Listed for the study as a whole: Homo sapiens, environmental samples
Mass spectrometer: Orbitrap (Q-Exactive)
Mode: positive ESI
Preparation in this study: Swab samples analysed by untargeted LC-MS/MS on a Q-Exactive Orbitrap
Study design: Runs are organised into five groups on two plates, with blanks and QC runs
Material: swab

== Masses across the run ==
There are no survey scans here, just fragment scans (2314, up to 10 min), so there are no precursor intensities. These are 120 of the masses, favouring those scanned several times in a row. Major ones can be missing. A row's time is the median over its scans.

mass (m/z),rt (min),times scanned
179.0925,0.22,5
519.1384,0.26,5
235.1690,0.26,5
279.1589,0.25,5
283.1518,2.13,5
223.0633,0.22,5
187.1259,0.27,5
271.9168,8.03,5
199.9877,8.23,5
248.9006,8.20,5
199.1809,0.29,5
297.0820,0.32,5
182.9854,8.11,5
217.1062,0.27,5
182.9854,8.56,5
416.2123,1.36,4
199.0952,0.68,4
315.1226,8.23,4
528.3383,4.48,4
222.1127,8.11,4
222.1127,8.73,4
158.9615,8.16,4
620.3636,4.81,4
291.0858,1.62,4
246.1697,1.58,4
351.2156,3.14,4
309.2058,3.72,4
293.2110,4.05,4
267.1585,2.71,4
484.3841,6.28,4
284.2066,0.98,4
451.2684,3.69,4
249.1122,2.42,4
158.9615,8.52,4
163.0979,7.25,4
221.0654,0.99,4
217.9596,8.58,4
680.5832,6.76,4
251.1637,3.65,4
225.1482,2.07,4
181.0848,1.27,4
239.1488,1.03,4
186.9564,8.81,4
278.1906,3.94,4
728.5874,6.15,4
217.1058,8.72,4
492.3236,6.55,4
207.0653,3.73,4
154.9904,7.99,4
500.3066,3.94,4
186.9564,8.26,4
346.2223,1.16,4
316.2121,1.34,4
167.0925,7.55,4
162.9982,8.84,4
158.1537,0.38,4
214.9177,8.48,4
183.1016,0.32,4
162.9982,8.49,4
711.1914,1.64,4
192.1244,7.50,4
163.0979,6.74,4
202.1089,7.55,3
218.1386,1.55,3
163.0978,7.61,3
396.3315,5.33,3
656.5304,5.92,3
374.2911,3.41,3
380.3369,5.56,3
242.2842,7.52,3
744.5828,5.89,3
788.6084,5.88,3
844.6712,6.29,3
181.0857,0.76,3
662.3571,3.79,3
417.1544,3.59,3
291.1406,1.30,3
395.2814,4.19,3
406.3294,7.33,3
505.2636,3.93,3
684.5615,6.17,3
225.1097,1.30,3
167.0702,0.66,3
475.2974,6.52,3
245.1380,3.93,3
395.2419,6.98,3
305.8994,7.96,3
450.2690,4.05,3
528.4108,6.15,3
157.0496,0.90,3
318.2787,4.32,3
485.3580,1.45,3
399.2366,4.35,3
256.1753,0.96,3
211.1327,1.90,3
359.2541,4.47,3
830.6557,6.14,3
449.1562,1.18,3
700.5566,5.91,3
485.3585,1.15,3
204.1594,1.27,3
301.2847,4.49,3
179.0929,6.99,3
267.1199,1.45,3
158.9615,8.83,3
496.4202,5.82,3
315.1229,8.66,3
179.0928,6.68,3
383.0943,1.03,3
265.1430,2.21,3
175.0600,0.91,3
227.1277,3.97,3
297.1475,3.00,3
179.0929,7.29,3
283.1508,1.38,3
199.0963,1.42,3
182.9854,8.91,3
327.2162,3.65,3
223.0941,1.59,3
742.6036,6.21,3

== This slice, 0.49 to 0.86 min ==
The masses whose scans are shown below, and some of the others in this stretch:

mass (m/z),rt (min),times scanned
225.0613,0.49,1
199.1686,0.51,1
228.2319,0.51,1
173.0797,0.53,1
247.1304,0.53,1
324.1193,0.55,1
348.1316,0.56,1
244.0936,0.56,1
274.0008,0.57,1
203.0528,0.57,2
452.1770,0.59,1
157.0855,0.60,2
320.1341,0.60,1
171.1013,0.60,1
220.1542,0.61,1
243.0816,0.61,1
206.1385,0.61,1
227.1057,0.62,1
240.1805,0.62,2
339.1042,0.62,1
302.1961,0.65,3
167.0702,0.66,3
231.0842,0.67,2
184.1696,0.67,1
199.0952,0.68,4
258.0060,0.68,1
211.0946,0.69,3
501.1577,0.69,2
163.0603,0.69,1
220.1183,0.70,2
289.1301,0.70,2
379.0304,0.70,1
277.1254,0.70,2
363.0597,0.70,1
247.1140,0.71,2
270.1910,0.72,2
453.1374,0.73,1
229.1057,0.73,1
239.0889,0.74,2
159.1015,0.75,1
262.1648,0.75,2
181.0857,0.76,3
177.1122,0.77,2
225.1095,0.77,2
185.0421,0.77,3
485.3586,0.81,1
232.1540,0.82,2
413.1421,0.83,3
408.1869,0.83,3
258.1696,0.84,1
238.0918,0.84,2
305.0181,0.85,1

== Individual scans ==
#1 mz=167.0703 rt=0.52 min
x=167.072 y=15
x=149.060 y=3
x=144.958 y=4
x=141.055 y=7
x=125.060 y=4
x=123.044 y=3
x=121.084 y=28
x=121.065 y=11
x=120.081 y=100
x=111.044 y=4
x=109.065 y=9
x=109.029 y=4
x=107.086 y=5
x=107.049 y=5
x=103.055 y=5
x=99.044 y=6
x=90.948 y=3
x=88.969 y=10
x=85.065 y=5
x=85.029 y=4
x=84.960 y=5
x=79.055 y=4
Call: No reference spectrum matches. No confident formula. Neutral losses: CH2O2 to 121.065. Low-mass fragments fit 141.055 C7H9O3+, 121.065 C8H9O+, 109.065 C7H9O+, 107.086 C8H11+, 99.044 C5H7O2+.

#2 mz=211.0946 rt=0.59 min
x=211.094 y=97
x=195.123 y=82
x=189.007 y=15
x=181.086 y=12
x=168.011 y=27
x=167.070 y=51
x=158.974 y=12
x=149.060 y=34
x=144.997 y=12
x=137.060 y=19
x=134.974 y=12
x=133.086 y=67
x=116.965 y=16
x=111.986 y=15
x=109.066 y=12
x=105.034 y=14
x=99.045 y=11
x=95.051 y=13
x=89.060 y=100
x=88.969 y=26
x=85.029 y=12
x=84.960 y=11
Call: Best ion formula, uncertain: C9H16NaO4+. A better scan would help confirm this.

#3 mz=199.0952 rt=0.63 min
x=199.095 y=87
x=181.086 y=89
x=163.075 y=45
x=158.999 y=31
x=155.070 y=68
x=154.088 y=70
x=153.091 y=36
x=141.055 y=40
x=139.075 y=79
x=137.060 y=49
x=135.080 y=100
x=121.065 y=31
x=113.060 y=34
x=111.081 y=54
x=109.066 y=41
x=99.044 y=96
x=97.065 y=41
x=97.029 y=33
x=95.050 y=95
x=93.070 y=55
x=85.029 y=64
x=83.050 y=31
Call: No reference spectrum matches. No confident formula. Neutral losses: H2O to 181.086, 2 H2O to 163.075, C2H4O2 to 139.075, CH2O2 + H2O to 135.080. Low-mass fragments fit 155.070 C8H11O3+, 135.080 C9H11O+, 99.044 C5H7O2+, 95.050 C6H7O+, 85.029 C4H5O2+.

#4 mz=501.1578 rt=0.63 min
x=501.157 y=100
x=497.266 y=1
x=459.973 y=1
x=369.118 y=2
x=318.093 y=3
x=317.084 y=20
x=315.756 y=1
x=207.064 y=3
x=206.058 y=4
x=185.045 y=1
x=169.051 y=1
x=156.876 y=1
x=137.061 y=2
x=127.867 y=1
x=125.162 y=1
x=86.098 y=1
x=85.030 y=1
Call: Tentatively COc1cc(OC)c(OC2OC(COC3OCC(O)(CO)C3O)C(O)C(O)C2O)c(OC)c1 or a related isomer (C20H30O13, [M+Na]+). Confidence 0.50. Class: Organooxygen compounds.

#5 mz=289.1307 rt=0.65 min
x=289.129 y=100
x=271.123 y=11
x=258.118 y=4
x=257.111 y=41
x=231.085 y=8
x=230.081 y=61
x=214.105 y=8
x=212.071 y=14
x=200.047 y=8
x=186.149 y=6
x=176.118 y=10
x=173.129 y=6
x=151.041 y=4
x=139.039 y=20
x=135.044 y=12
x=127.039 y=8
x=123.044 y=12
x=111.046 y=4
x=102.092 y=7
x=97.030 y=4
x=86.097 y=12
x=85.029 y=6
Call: Fragments: 230.081 C13H12NO3+, 139.039 C7H7O3+. Ion C14H17N4O3+, likely [M+H]+ of C14H16N4O3; structure open. Confidence 0.73.

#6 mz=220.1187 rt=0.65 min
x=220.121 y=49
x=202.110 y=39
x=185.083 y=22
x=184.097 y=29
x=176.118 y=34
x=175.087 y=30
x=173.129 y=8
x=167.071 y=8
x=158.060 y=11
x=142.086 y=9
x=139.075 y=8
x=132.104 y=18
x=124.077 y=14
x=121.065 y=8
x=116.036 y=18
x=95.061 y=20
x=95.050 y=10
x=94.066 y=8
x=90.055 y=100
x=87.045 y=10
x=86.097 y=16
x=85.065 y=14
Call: [M+H]+ of C9H17NO5, probably pantothenic acid, CC(C)(CO)C(O)C(=O)NCCC(=O)O.

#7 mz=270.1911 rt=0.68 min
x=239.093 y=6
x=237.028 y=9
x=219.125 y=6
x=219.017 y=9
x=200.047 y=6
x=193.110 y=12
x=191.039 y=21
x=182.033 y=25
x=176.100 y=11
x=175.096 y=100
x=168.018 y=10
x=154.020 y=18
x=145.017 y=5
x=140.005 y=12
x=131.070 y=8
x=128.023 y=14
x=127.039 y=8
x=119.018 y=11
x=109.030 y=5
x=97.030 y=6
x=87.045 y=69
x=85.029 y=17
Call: Ion C11H28NO6+, likely [M+NH4]+ of C11H24O6; structure open. A better scan would help confirm this. Confidence 0.74.

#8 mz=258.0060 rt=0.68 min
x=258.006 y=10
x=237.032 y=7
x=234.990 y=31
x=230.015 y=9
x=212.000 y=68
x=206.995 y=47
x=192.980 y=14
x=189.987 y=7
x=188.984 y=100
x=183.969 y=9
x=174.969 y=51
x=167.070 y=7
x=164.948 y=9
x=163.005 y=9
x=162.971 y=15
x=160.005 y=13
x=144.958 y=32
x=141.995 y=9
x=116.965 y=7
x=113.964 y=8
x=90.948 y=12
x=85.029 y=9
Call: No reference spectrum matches. No confident formula. Neutral losses: CH2O2 to 212.000. Low-mass fragments fit 85.029 C4H5O2+.

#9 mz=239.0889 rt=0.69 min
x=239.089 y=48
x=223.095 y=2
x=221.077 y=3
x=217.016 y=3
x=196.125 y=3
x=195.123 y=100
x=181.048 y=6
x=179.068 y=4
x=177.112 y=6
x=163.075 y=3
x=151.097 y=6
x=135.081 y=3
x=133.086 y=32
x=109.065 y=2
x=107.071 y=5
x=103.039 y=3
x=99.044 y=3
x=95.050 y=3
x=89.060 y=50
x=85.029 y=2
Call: Composition C10H16NaO5+; not identified further. A better scan would help confirm this.

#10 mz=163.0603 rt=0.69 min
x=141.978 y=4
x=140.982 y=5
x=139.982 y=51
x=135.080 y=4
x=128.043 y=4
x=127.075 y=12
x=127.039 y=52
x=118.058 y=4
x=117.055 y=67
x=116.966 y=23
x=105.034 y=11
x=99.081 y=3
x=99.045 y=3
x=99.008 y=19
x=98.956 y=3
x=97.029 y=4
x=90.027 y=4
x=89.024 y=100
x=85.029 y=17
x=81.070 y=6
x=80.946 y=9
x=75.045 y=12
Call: Composition C6H11O5+; not identified further. Confidence 1.00.

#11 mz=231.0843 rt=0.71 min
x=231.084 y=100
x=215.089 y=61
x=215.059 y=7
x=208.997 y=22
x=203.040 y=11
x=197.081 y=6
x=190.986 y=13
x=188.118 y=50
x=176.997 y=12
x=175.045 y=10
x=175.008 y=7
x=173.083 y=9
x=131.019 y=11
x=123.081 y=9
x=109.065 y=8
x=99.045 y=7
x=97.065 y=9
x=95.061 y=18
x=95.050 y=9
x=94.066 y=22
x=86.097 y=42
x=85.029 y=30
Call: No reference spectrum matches. No confident formula. Low-mass fragments fit 95.061 C5H7N2+, 95.050 C6H7O+, 94.066 C6H8N+.

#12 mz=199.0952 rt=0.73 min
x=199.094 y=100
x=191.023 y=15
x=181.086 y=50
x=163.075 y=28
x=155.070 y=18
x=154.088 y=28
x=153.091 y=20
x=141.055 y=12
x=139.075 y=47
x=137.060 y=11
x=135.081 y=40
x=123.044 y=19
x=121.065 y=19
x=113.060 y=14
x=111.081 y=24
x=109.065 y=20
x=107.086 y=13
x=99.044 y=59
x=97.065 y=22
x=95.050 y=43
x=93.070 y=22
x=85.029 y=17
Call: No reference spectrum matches. No confident formula. Neutral losses: H2O to 181.086, 2 H2O to 163.075, C2H4O2 to 139.075, CH2O2 + H2O to 135.081. Low-mass fragments fit 135.081 C9H11O+, 111.081 C7H11O+, 99.044 C5H7O2+, 95.050 C6H7O+, 93.070 C7H9+.

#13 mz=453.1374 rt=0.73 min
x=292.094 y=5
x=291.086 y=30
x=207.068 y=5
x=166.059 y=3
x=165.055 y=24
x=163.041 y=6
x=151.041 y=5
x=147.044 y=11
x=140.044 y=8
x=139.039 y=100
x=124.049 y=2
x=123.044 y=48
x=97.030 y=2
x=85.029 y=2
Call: Tentatively Catechin 7-O-glucopyranoside, OCC1OC(Oc2cc(O)c3c(c2)OC(c2ccc(O)c(O)c2)C(O)C3)C(O)C(O)C1O or a related isomer (C21H24O11, [M+H]+). Confidence 0.50. Class: Flavonoids.

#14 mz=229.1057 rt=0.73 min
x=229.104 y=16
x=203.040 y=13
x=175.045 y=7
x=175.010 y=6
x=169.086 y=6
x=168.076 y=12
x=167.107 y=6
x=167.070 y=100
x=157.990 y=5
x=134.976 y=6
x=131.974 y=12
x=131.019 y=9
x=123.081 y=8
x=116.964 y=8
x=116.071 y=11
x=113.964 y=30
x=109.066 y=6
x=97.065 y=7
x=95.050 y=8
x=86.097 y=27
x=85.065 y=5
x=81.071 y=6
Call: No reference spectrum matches. No confident formula. Low-mass fragments fit 123.081 C8H11O+, 97.065 C6H9O+, 95.050 C6H7O+, 86.097 C5H12N+, 85.065 C5H9O+. Commonly read as 86.097 (leucine or isoleucine immonium), though other structures fit.

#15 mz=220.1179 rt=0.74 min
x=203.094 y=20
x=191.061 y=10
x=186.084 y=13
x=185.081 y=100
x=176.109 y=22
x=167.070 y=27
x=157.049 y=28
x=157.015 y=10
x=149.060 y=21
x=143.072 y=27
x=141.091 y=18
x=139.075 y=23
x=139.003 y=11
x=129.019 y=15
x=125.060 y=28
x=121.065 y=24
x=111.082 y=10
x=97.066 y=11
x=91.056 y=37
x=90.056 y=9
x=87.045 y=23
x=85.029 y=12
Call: Assigned product ions: 185.081 C9H13O4+, 167.070 C9H11O3+, 157.049 C7H9O4+, 125.060 C7H9O2+. Ion C9H18NO5+, likely [M+NH4]+ of C9H14O5; structure open. Confidence 0.95.

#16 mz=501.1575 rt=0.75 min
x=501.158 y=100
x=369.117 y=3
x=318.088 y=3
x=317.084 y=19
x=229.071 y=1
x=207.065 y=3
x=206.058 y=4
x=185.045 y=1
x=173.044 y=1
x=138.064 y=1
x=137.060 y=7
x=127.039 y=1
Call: Peaks explained: 317.084 C11H18NaO9+, 207.065 C11H11O4+, 137.060 C8H9O2+. Tentatively COc1cc(OC)c(OC2OC(COC3OCC(O)(CO)C3O)C(O)C(O)C2O)c(OC)c1 or a related isomer (C20H30O13, [M+Na]+). Confidence 0.51. Class: Organooxygen compounds.

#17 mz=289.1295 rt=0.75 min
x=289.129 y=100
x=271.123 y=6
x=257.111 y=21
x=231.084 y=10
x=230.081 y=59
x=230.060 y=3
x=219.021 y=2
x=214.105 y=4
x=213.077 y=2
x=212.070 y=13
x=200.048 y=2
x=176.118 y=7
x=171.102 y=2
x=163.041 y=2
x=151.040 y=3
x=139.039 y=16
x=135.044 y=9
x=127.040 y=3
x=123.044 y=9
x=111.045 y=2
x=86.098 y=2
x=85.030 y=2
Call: Ion C14H17N4O3+, likely [M+H]+ of C14H16N4O3; structure open. Confidence 0.75.

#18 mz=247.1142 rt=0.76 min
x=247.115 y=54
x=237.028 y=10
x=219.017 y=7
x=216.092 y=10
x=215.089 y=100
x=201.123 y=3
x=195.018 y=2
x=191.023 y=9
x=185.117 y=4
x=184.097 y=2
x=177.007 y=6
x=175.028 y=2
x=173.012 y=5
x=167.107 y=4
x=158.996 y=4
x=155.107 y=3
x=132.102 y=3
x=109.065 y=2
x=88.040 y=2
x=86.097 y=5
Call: Best ion formula, uncertain: C9H20NaO6+. A better scan would help confirm this. Confidence 0.75.

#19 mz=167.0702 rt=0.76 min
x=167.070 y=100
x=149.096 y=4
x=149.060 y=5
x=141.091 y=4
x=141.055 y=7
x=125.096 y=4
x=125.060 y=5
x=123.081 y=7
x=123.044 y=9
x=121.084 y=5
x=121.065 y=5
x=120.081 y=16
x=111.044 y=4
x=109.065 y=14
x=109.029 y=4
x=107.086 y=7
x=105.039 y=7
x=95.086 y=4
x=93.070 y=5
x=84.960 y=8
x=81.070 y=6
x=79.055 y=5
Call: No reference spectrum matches. No confident formula. Neutral losses: H2O to 149.060, C2H2O to 125.060, CO2 to 123.081, C3H2O3 to 81.070. Low-mass fragments fit 141.055 C7H9O3+, 123.081 C8H11O+, 123.044 C7H7O2+, 109.065 C7H9O+, 107.086 C8H11+.

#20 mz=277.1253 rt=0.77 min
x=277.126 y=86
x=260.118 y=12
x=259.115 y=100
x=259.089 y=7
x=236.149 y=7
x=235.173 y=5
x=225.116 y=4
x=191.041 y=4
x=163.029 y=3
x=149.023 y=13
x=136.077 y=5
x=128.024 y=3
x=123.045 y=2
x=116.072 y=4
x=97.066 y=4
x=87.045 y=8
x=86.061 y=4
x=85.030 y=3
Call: Ion C10H22NaO7+, likely [M+Na]+ of C10H22O7; structure open. Confidence 0.74.

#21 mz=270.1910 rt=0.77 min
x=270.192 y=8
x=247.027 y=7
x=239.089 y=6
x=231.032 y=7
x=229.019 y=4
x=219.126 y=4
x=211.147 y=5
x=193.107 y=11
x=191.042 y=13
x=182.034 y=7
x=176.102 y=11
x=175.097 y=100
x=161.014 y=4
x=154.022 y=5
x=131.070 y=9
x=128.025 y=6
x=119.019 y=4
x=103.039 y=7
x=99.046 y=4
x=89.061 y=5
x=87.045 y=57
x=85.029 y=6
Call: Ion C11H28NO6+, likely [M+NH4]+ of C11H24O6; structure open. A better scan would help confirm this. Confidence 0.74.

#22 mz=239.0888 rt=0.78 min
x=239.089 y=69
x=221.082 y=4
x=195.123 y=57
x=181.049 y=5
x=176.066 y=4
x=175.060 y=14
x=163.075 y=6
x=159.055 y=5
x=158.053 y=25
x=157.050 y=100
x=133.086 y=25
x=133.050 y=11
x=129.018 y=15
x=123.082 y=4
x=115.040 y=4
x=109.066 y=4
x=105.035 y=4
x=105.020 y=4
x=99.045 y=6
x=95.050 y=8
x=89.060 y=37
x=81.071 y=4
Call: Ion C10H16NaO5+, likely [M+Na]+ of C10H16O5; structure open. A better scan would help confirm this. Confidence 0.81.

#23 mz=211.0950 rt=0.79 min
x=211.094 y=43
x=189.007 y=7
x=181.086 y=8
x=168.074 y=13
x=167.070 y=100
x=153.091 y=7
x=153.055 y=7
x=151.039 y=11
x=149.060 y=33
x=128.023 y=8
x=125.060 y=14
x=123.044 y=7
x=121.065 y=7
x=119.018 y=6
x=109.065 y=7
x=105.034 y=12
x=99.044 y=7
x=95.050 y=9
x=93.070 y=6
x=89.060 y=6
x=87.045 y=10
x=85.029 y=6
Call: Best ion formula, uncertain: C9H16NaO4+. A better scan would help confirm this.

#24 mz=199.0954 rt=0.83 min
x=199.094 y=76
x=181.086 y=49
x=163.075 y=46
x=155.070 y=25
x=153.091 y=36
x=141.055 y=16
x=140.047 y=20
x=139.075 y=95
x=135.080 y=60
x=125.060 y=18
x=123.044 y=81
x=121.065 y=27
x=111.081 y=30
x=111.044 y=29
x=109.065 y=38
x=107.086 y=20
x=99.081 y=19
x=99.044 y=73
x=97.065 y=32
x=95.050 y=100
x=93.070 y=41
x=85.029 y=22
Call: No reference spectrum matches. No confident formula. Neutral losses: H2O to 181.086, 2 H2O to 163.075, C2H4O2 to 139.075, CH2O2 + H2O to 135.080. Low-mass fragments fit 135.080 C9H11O+, 123.044 C7H7O2+, 99.044 C5H7O2+, 95.050 C6H7O+, 93.070 C7H9+.

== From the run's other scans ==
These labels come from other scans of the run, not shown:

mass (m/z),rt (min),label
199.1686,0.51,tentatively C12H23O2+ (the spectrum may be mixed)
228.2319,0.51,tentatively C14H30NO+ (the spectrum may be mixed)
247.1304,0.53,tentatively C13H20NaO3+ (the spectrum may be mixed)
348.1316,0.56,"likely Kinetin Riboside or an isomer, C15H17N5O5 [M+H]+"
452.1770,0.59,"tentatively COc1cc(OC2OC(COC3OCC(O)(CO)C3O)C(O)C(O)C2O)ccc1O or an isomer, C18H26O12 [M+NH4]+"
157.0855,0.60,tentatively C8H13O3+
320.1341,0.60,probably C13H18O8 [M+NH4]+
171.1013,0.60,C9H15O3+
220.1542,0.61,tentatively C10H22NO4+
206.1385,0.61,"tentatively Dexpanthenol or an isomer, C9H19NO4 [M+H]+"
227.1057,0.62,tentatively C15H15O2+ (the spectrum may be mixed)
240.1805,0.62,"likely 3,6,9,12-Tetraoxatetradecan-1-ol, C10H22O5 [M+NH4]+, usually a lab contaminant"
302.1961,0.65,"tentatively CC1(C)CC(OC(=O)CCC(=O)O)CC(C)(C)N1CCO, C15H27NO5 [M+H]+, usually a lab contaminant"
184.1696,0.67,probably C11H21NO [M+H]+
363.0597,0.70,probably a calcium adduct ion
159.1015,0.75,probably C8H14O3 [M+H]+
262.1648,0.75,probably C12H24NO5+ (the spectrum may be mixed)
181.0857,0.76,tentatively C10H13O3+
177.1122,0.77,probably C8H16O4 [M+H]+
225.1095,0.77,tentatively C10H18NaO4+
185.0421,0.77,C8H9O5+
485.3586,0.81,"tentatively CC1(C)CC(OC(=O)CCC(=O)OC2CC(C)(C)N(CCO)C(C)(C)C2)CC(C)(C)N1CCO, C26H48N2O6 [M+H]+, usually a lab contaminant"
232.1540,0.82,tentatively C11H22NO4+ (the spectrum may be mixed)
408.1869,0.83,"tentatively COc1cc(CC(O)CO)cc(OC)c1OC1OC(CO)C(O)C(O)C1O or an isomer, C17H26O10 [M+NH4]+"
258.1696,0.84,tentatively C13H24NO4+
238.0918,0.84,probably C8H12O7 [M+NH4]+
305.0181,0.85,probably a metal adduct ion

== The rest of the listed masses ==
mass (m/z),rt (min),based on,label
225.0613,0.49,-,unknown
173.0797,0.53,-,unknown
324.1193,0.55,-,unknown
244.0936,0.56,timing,probably [M+K]+ of the molecule that gives 206.1385 (tentatively Dexpanthenol or an isomer)
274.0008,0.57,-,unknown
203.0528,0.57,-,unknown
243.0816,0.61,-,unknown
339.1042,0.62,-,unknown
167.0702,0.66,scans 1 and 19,unknown
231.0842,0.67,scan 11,unknown
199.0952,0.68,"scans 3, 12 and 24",unknown
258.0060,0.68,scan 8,unknown
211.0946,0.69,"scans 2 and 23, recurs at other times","tentatively C9H16NaO4+ (perhaps background, or a peak's tail)"
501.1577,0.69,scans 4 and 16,"tentatively COc1cc(OC)c(OC2OC(COC3OCC(O)(CO)C3O)C(O)C(O)C2O)c(OC)c1 or an isomer, C20H30O13 [M+Na]+"
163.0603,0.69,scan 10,C6H11O5+
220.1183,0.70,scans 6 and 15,"likely pantothenic acid, C9H17NO5 [M+H]+"
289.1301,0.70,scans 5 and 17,probably C14H16N4O3 [M+H]+
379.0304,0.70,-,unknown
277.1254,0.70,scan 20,probably C10H22O7 [M+Na]+
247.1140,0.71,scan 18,tentatively C9H20NaO6+
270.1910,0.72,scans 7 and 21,probably C11H24O6 [M+NH4]+
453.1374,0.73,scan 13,"tentatively Catechin 7-O-glucopyranoside or an isomer, C21H24O11 [M+H]+"
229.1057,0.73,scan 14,unknown
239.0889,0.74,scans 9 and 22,probably C10H16O5 [M+Na]+
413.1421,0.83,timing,probably [M+Na]+ of the molecule that gives 408.1869 (tentatively COc1cc(CC(O)CO)cc(OC)c1OC1OC(CO)C(O)C(O)C1O or an isomer)

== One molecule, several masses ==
- At 0.61 min, 2 masses probably come from one molecule, tentatively Dexpanthenol or an isomer (C9H19NO4): 206.1385 [M+H]+ and 244.0936 [M+K]+.
- At 0.83 min, 2 masses probably come from one molecule, tentatively COc1cc(CC(O)CO)cc(OC)c1OC1OC(CO)C(O)C(O)C1O or an isomer (C17H26O10): 408.1869 [M+NH4]+ and 413.1421 [M+Na]+.